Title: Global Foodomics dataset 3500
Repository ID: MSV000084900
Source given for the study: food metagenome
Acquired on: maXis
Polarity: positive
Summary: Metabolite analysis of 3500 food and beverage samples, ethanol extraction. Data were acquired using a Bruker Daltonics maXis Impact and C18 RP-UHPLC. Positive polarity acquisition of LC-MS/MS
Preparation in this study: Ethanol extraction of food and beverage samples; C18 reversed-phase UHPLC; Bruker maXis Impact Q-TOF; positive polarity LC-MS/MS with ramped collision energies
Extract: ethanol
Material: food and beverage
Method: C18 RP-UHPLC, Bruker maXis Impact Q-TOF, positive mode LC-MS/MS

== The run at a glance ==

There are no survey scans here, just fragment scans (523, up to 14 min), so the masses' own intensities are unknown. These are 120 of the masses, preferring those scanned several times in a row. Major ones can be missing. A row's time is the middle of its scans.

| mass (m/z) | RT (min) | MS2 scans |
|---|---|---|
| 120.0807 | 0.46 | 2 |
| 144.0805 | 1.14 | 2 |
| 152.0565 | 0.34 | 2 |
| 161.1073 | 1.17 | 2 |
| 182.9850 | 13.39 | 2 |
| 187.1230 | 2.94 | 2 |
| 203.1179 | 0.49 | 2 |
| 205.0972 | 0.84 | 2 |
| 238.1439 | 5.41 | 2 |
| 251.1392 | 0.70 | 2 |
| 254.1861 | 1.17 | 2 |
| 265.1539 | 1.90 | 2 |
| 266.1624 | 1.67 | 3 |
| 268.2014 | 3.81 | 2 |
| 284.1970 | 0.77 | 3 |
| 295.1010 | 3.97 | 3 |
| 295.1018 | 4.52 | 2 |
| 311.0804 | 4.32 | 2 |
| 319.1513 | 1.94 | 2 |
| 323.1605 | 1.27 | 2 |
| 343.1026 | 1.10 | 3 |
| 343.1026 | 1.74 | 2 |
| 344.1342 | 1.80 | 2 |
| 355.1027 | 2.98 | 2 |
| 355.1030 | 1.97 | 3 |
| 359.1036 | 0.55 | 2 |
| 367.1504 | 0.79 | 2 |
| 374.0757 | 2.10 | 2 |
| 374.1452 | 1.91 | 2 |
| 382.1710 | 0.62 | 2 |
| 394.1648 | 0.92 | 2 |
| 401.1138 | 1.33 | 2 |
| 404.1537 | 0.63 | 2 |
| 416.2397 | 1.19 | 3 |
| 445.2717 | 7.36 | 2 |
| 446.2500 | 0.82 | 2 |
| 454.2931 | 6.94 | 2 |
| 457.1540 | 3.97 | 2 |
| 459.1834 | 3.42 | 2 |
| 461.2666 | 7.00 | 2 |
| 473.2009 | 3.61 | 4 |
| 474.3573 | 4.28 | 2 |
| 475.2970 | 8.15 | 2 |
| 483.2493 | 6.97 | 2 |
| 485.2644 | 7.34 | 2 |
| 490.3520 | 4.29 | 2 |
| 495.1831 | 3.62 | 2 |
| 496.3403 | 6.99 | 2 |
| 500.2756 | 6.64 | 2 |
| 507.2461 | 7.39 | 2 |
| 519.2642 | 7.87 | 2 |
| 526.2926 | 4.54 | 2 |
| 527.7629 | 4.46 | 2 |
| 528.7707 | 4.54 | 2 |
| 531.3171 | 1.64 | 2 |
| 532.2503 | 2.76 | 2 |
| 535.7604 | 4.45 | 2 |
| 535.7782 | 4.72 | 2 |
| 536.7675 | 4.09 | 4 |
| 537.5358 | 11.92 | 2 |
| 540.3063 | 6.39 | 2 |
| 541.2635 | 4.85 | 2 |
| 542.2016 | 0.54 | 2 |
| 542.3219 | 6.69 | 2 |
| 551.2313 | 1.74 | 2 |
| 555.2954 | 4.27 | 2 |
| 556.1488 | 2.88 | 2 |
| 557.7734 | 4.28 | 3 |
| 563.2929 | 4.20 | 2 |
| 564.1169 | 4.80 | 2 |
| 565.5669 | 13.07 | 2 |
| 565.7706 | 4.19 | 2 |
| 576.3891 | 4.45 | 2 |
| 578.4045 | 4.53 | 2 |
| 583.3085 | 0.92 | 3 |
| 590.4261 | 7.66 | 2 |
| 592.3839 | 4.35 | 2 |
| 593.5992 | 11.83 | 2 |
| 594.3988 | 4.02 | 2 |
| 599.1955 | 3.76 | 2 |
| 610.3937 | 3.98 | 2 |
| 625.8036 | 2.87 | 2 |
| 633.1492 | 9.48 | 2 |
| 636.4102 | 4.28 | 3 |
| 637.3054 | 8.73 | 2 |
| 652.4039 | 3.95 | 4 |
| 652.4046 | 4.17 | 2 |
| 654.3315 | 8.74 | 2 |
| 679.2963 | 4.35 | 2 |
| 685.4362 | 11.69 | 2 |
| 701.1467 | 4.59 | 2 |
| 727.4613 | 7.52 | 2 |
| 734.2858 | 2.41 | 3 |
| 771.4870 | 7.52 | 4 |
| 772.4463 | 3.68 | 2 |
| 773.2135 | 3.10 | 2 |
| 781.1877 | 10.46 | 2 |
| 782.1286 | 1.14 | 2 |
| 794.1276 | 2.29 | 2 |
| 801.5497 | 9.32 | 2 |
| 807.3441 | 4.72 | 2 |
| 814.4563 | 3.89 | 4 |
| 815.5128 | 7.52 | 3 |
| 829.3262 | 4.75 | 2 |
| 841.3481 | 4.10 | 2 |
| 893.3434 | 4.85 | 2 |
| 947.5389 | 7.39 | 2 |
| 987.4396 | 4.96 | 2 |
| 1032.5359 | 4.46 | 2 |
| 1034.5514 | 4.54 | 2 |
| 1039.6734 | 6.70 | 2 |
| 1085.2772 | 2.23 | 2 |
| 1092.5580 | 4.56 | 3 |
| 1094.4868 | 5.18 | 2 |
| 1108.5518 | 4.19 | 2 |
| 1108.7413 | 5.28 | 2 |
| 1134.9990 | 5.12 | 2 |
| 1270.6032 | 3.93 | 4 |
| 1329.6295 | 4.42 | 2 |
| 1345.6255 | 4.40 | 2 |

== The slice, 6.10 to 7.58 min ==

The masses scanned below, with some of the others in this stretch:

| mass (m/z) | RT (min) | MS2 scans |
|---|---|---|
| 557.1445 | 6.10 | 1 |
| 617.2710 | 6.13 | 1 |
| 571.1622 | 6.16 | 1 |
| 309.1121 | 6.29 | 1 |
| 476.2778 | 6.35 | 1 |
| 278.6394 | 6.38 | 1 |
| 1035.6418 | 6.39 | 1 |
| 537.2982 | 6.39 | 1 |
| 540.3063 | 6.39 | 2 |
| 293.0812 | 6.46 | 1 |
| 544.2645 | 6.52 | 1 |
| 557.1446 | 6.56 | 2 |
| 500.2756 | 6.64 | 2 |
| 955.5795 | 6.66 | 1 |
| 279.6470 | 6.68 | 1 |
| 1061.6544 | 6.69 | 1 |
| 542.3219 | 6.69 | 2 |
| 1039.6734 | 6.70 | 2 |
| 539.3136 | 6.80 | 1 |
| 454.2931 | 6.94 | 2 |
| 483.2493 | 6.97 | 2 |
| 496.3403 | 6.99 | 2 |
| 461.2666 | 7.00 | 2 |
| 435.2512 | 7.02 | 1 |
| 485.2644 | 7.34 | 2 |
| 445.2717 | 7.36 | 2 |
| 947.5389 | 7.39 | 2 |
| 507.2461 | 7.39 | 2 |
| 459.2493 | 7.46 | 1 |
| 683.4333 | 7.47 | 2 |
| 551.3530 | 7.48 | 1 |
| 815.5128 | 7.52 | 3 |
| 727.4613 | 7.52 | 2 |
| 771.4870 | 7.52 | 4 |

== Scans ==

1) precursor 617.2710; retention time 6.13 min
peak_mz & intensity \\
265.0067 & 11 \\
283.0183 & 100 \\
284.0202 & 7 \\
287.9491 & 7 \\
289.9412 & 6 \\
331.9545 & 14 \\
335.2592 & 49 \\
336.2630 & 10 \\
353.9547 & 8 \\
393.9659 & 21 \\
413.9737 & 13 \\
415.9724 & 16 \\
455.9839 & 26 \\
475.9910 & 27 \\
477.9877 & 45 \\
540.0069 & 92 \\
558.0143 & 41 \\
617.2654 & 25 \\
Ion C27H47NaO12P+, likely [M+Na]+ of C27H47O12P; structure open. Some main peaks are unassigned, so the spectrum may be mixed.

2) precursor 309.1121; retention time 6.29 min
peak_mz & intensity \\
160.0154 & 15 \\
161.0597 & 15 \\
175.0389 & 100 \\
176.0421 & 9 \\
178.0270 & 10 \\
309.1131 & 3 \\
Ion formula probably C19H17O4+.
Ranked candidates for C19H16O4 [M+H]+:
  O-Methylpongamol, COC(=CC(=O)c1ccc2occc2c1OC)c1ccccc1: 0.19
  COc1ccc(C=CC(=O)c2ccc3occc3c2OC)cc1 (in silico): 0.11
  other: 0.70
Peak assignments:
  161.0597 C10H9O2+ (C9H8O2 lost)
  175.0389 C10H7O3+ (C9H10O lost)
  309.1131 C19H17O4+ precursor

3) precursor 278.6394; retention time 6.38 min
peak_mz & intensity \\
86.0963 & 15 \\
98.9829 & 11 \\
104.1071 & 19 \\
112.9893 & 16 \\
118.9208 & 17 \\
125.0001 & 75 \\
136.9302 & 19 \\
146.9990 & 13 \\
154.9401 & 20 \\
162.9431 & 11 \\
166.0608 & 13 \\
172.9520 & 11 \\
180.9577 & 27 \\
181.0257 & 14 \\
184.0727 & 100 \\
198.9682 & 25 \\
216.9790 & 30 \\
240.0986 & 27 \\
No annotation.

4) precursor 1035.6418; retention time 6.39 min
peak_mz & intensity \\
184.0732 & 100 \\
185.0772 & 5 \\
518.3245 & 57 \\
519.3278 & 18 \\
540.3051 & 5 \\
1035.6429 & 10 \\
A weak lead: LPC 18:3, C26H48NO7P, [2M+H]+. Another ion of the same compound would help confirm this.
Peak assignments:
  184.0732 C5H15NO4P+
  1035.6429 C52H97N2O14P2+ precursor

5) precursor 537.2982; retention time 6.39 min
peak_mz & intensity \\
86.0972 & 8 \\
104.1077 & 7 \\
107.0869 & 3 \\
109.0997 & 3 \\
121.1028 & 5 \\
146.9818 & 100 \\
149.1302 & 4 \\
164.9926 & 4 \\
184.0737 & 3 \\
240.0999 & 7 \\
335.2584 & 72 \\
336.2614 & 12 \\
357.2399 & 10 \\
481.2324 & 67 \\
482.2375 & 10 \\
By mass alone: 104.1077 C5H14NO+, 86.0972 C5H12N+.

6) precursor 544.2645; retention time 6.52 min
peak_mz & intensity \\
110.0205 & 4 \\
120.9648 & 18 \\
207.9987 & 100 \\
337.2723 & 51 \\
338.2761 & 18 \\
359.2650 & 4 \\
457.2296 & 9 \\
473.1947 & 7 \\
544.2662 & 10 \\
Probably LPS 18:2, C24H44NO9P, as [M+Na]+.
Peak assignments:
  110.0205 C3H5NNaO2+
  207.9987 C3H8NNaO6P+
  544.2662 C24H44NNaO9P+ precursor

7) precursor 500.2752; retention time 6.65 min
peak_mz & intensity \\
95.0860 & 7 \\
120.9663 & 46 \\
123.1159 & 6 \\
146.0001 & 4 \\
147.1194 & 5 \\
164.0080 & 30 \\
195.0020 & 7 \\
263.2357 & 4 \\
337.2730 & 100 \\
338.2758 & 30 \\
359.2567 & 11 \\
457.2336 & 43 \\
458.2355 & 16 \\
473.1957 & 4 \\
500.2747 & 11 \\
Lipid LPE 18:2 (C23H44NO7P, [M+Na]+); chains and positions are not fixed.
Peak assignments:
  95.0860 C7H11+
  123.1159 C9H15+
  164.0080 C2H8NNaO4P+
  195.0020 C3H9NaO6P+
  337.2730 C21H37O3+ (C2H7NNaO4P lost)
  359.2567 C21H36NaO3+ (C2H8NO4P lost)
  457.2336 C21H39NaO7P+ (C2H5N lost)
  500.2747 C23H44NNaO7P+ precursor

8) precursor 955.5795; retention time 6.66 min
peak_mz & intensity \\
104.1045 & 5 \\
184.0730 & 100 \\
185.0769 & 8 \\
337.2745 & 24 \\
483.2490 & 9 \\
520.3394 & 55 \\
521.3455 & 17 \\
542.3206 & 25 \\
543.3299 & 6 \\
Appears at about the same time as scan 7, and together they fit one molecule, C23H44NO7P, as [M+Na]+ there and [2M+H]+ here. A weak lead: LPC 15:2, C23H44NO7P, [2M+H]+. Another ion of the same compound would help confirm this.
Peak assignments:
  184.0730 C5H15NO4P+

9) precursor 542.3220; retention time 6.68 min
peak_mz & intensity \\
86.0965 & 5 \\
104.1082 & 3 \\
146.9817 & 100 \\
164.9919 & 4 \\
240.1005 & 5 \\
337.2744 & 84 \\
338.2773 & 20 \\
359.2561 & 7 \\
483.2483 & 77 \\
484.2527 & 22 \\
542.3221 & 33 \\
Ion C26H50NNaO7P+, likely [M+Na]+ of C26H50NO7P; structure open.
Peak assignments:
  86.0965 C5H12N+
  146.9817 C2H5NaO4P+
  164.9919 C2H7NaO5P+
  337.2744 C21H37O3+
  483.2483 C23H41NaO7P+ (C3H9N lost)
  542.3221 C26H50NNaO7P+ precursor

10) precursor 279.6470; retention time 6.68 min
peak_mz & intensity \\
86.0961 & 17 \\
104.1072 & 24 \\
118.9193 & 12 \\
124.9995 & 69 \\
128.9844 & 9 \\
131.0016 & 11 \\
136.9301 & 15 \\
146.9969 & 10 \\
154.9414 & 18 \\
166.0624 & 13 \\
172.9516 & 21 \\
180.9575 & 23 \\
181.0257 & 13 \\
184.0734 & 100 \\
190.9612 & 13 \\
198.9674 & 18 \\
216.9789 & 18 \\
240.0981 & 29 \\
Likely inorganic or metal-containing ion. This scan alone may not settle the call.

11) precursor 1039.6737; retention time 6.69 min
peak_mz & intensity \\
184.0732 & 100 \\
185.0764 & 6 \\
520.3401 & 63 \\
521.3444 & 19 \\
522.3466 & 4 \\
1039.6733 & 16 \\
Comes out with scan 9, and together they fit one molecule, C26H50NO7P, as [M+Na]+ there and [2M+H]+ here. So this ion is probably C52H101N2O14P2+.
Peak assignments:
  184.0732 C5H15NO4P+
  1039.6733 C52H101N2O14P2+ precursor

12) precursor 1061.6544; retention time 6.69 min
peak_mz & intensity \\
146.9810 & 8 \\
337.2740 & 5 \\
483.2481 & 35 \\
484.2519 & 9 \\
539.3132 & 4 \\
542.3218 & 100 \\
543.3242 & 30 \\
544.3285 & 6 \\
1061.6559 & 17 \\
Elutes with scan 9, and the two masses fit one molecule, C26H50NO7P, as [M+Na]+ there and [2M+Na]+ here. So this ion is probably C52H100N2NaO14P2+.

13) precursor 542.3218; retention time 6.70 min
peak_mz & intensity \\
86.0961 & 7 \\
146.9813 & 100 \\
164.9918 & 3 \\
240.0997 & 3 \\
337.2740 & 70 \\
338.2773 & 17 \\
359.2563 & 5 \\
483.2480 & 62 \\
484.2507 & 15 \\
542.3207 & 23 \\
Ion C26H50NNaO7P+, likely [M+Na]+ of C26H50NO7P; structure open. Likely class: Glycerophospholipids.
Peak assignments:
  86.0961 C5H12N+
  146.9813 C2H5NaO4P+
  337.2740 C21H37O3+
  483.2480 C23H41NaO7P+ (C3H9N lost)
  542.3207 C26H50NNaO7P+ precursor

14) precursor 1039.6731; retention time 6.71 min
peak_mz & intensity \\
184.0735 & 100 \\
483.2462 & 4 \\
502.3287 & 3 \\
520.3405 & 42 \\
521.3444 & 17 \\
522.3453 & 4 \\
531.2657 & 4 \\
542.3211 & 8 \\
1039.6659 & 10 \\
Appears at about the same time as scan 9, and the two masses fit one molecule, C26H50NO7P, as [M+Na]+ there and [2M+H]+ here. So this ion is probably C52H101N2O14P2+.
Peak assignments:
  184.0735 C5H15NO4P+
  1039.6659 C52H101N2O14P2+ precursor

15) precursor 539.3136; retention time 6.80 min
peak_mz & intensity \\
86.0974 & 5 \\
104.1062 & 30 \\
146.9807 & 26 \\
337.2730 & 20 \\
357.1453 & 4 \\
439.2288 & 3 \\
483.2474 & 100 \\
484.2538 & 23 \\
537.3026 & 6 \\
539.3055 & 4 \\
Ion formula probably C26H46N2NaO8+. The selected precursor is its M+2 isotope peak.

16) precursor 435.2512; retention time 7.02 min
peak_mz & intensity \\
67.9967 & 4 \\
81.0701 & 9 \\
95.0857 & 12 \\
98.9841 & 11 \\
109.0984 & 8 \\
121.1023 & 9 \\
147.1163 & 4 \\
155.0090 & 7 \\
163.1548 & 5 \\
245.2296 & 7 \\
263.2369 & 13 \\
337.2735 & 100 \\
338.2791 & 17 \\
A weak lead: LPA 18:2, C21H39O7P, [M+H]+.
Peak assignments:
  81.0701 C6H9+
  95.0857 C7H11+
  98.9841 H4O4P+
  147.1163 C11H15+
  263.2369 C18H31O+ (C3H9O6P lost)
  337.2735 C21H37O3+ (H3PO4 lost)

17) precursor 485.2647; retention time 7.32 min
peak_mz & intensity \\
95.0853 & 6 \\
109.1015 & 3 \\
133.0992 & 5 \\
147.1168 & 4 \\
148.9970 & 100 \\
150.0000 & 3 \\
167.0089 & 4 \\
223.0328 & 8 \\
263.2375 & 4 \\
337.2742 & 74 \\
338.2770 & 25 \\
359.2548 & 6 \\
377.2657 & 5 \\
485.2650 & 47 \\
[M+Na]+ of C23H43O7P; a weak lead is CCCCCC=CCC=CCCCCCCCC(=O)OCC(O)COP(=O)(O)OCC or something close to it.
Ranked candidates for C23H43O7P [M+Na]+:
  CCCCCC=CCC=CCCCCCCCC(=O)OCC(O)COP(=O)(O)OCC: 0.35
  CCCCCC=CCC=CCCCCCCCC(=O)OCC(O)COP(=O)(OC)OC (in silico): 0.07
  other: 0.58
Peak assignments:
  95.0853 C7H11+
  148.9970 C2H7NaO4P+
  223.0328 C5H13NaO6P+
  337.2742 C21H37O3+ (C2H6NaO4P lost)
  359.2548 C21H36NaO3+ (C2H7O4P lost)
  485.2650 C23H43NaO7P+ precursor

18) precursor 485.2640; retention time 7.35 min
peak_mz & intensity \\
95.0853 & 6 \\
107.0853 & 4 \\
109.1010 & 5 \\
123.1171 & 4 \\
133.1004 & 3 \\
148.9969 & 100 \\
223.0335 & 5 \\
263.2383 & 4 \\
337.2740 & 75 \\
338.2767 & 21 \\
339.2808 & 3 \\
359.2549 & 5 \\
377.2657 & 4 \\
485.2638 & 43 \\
[M+Na]+ of C23H43O7P; a weak lead is CCCCCC=CCC=CCCCCCCCC(=O)OCC(O)COP(=O)(O)OCC or something close to it.
Ranked candidates for C23H43O7P [M+Na]+:
  CCCCCC=CCC=CCCCCCCCC(=O)OCC(O)COP(=O)(O)OCC: 0.35
  CCCCCC=CCC=CCCCCCCCC(=O)OCC(O)COP(=O)(OC)OC (in silico): 0.07
  other: 0.58
Peak assignments:
  95.0853 C7H11+
  109.1010 C8H13+
  123.1171 C9H15+
  148.9969 C2H7NaO4P+
  223.0335 C5H13NaO6P+
  337.2740 C21H37O3+ (C2H6NaO4P lost)
  359.2549 C21H36NaO3+ (C2H7O4P lost)
  485.2638 C23H43NaO7P+ precursor

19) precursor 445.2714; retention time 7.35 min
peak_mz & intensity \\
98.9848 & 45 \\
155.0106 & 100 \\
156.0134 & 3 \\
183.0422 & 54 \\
Ion formula probably C23H42O6P+. Another ion of the same compound would help confirm this.
Peak assignments:
  98.9848 H4O4P+
  155.0106 C3H8O5P+
  183.0422 C5H12O5P+

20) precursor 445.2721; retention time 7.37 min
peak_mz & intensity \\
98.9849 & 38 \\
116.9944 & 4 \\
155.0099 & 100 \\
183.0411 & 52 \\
Ion formula probably C23H42O6P+. Another ion of the same compound would help confirm this.
Peak assignments:
  98.9849 H4O4P+
  155.0099 C3H8O5P+
  183.0411 C5H12O5P+

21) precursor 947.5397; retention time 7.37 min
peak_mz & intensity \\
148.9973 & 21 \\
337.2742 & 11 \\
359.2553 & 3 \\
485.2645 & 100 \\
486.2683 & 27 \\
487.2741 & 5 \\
Elutes with scan 17, and the two masses fit one molecule, C23H43O7P, as [M+Na]+ there and [2M+Na]+ here. So this ion is probably C46H86NaO14P2+.
Peak assignments:
  148.9973 C2H7NaO4P+
  337.2742 C21H37O3+

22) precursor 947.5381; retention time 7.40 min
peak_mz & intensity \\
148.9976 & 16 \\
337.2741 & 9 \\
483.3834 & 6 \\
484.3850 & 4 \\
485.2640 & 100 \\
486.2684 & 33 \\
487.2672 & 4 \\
Appears at about the same time as scan 17, and the two masses fit one molecule, C23H43O7P, as [M+Na]+ there and [2M+Na]+ here. So this ion is probably C46H86NaO14P2+.
Peak assignments:
  148.9976 C2H7NaO4P+
  337.2741 C21H37O3+

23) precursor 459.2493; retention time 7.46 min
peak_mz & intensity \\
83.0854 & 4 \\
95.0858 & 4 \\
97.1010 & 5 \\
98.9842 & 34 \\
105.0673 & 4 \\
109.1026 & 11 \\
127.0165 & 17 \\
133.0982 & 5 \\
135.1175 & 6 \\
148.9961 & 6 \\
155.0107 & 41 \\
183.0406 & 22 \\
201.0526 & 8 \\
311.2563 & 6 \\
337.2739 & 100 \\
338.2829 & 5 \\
Ion formula probably C21H41NaO7P+. This scan alone may not settle the call.

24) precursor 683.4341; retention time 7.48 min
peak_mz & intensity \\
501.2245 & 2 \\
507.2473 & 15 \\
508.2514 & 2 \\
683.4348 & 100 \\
Ion formula probably C35H64NaO11+. Another ion of the same compound would help confirm this.

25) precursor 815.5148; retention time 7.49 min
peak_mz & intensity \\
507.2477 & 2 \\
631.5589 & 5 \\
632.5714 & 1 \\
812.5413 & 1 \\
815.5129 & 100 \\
Ion C41H76NaO14+, likely [M+Na]+ of C41H76O14; structure open. Another ion of the same compound would help confirm this.

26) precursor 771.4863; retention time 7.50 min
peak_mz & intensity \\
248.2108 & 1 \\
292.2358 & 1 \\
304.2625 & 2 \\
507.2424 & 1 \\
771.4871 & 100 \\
Ion formula probably C39H72NaO13+. Another ion of the same compound would help confirm this.

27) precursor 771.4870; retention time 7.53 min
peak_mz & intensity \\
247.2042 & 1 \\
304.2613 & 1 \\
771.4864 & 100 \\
[M+Na]+ of C39H72O13; a weak lead is CCCCCCCCCc1ccc(OCCOCCOCCOCCOCCOCCOCCOCCOCCOCCOCCOCCO)cc1 or something close to it. Another ion of the same compound would help confirm this.

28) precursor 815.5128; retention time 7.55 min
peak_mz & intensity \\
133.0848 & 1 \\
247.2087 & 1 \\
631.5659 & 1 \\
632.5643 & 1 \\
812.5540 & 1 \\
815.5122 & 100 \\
Ion formula C41H76NaO14+; adduct and structure open. Another ion of the same compound would help confirm this.

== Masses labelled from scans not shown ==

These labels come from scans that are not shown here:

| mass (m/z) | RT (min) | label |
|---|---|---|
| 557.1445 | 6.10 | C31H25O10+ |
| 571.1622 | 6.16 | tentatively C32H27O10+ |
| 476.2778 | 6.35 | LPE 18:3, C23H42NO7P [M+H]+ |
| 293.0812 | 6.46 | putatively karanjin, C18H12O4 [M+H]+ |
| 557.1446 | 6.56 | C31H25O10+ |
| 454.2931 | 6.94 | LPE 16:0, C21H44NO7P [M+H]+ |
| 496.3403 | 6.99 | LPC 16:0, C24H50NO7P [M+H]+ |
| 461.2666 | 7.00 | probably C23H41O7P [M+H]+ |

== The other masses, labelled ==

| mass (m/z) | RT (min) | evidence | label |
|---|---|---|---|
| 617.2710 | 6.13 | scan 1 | probably C27H47O12P [M+Na]+ (the spectrum may be mixed) |
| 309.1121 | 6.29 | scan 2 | tentatively C19H17O4+ |
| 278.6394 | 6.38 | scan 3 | unlabelled |
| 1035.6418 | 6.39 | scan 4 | tentatively LPC 18:3, C26H48NO7P [2M+H]+ |
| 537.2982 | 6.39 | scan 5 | unlabelled |
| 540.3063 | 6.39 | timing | probably [M+Na]+ of the molecule that gives 1035.6418 (tentatively LPC 18:3) |
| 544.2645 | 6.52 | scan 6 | likely LPS 18:2, C24H44NO9P [M+Na]+ |
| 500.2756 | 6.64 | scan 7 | LPE 18:2, C23H44NO7P [M+Na]+ |
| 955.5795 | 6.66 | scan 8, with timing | probably [2M+H]+ of the molecule that gives 500.2756 (LPE 18:2) |
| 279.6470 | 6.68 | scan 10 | probably an inorganic or metal-containing ion |
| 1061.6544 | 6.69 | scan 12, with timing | probably [2M+Na]+ of the molecule that gives 542.3219 (C26H50NO7P) |
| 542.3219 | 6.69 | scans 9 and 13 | probably C26H50NO7P [M+Na]+ |
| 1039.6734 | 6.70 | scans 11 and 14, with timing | probably [2M+H]+ of the molecule that gives 542.3219 (C26H50NO7P) |
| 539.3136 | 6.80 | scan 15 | perhaps an isotope peak of C26H46N2NaO8+ |
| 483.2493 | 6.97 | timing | probably [M+Na]+ of the molecule that gives 461.2666 (C23H41O7P) |
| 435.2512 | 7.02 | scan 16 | tentatively LPA 18:2, C21H39O7P [M+H]+ |
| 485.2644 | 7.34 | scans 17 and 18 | tentatively CCCCCC=CCC=CCCCCCCCC(=O)OCC(O)COP(=O)(O)OCC or an isomer, C23H43O7P [M+Na]+ |
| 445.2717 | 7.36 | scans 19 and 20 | tentatively C23H42O6P+ |
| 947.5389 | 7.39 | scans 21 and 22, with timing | probably [2M+Na]+ of the molecule that gives 485.2644 (tentatively CCCCCC=CCC=CCCCCCCCC(=O)OCC(O)COP(=O)(O)OCC or an isomer) |
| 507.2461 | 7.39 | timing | probably [M+2Na-H]+ of the molecule that gives 485.2644 (tentatively CCCCCC=CCC=CCCCCCCCC(=O)OCC(O)COP(=O)(O)OCC or an isomer) |
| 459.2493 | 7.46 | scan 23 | tentatively C21H41NaO7P+ |
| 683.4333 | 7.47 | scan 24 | tentatively C35H64NaO11+ |
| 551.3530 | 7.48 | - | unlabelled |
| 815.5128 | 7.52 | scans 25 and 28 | probably C41H76O14 [M+Na]+ |
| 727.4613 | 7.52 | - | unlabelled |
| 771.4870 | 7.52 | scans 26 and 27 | tentatively CCCCCCCCCc1ccc(OCCOCCOCCOCCOCCOCCOCCOCCOCCOCCOCCOCCO)cc1 or an isomer, C39H72O13 [M+Na]+, usually a lab contaminant |

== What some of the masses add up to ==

- At 6.39 min, 2 masses probably come from one molecule, tentatively LPC 18:3 (C26H48NO7P): 1035.6418 [2M+H]+ and 540.3063 [M+Na]+.
- At 6.64 min, 2 masses probably come from one molecule, LPE 18:2 (C23H44NO7P): 500.2756 [M+Na]+ and 955.5795 [2M+H]+.
- At 6.69 min, 3 masses probably come from one molecule, C26H50NO7P: 542.3219 [M+Na]+, 1039.6734 [2M+H]+ and 1061.6544 [2M+Na]+.
- At 7.00 min, 2 masses probably come from one molecule, C23H41O7P: 461.2666 [M+H]+ and 483.2493 [M+Na]+.
- At 7.34 min, 3 masses probably come from one molecule, tentatively CCCCCC=CCC=CCCCCCCCC(=O)OCC(O)COP(=O)(O)OCC or an isomer (C23H43O7P): 485.2644 [M+Na]+, 507.2461 [M+2Na-H]+ and 947.5389 [2M+Na]+.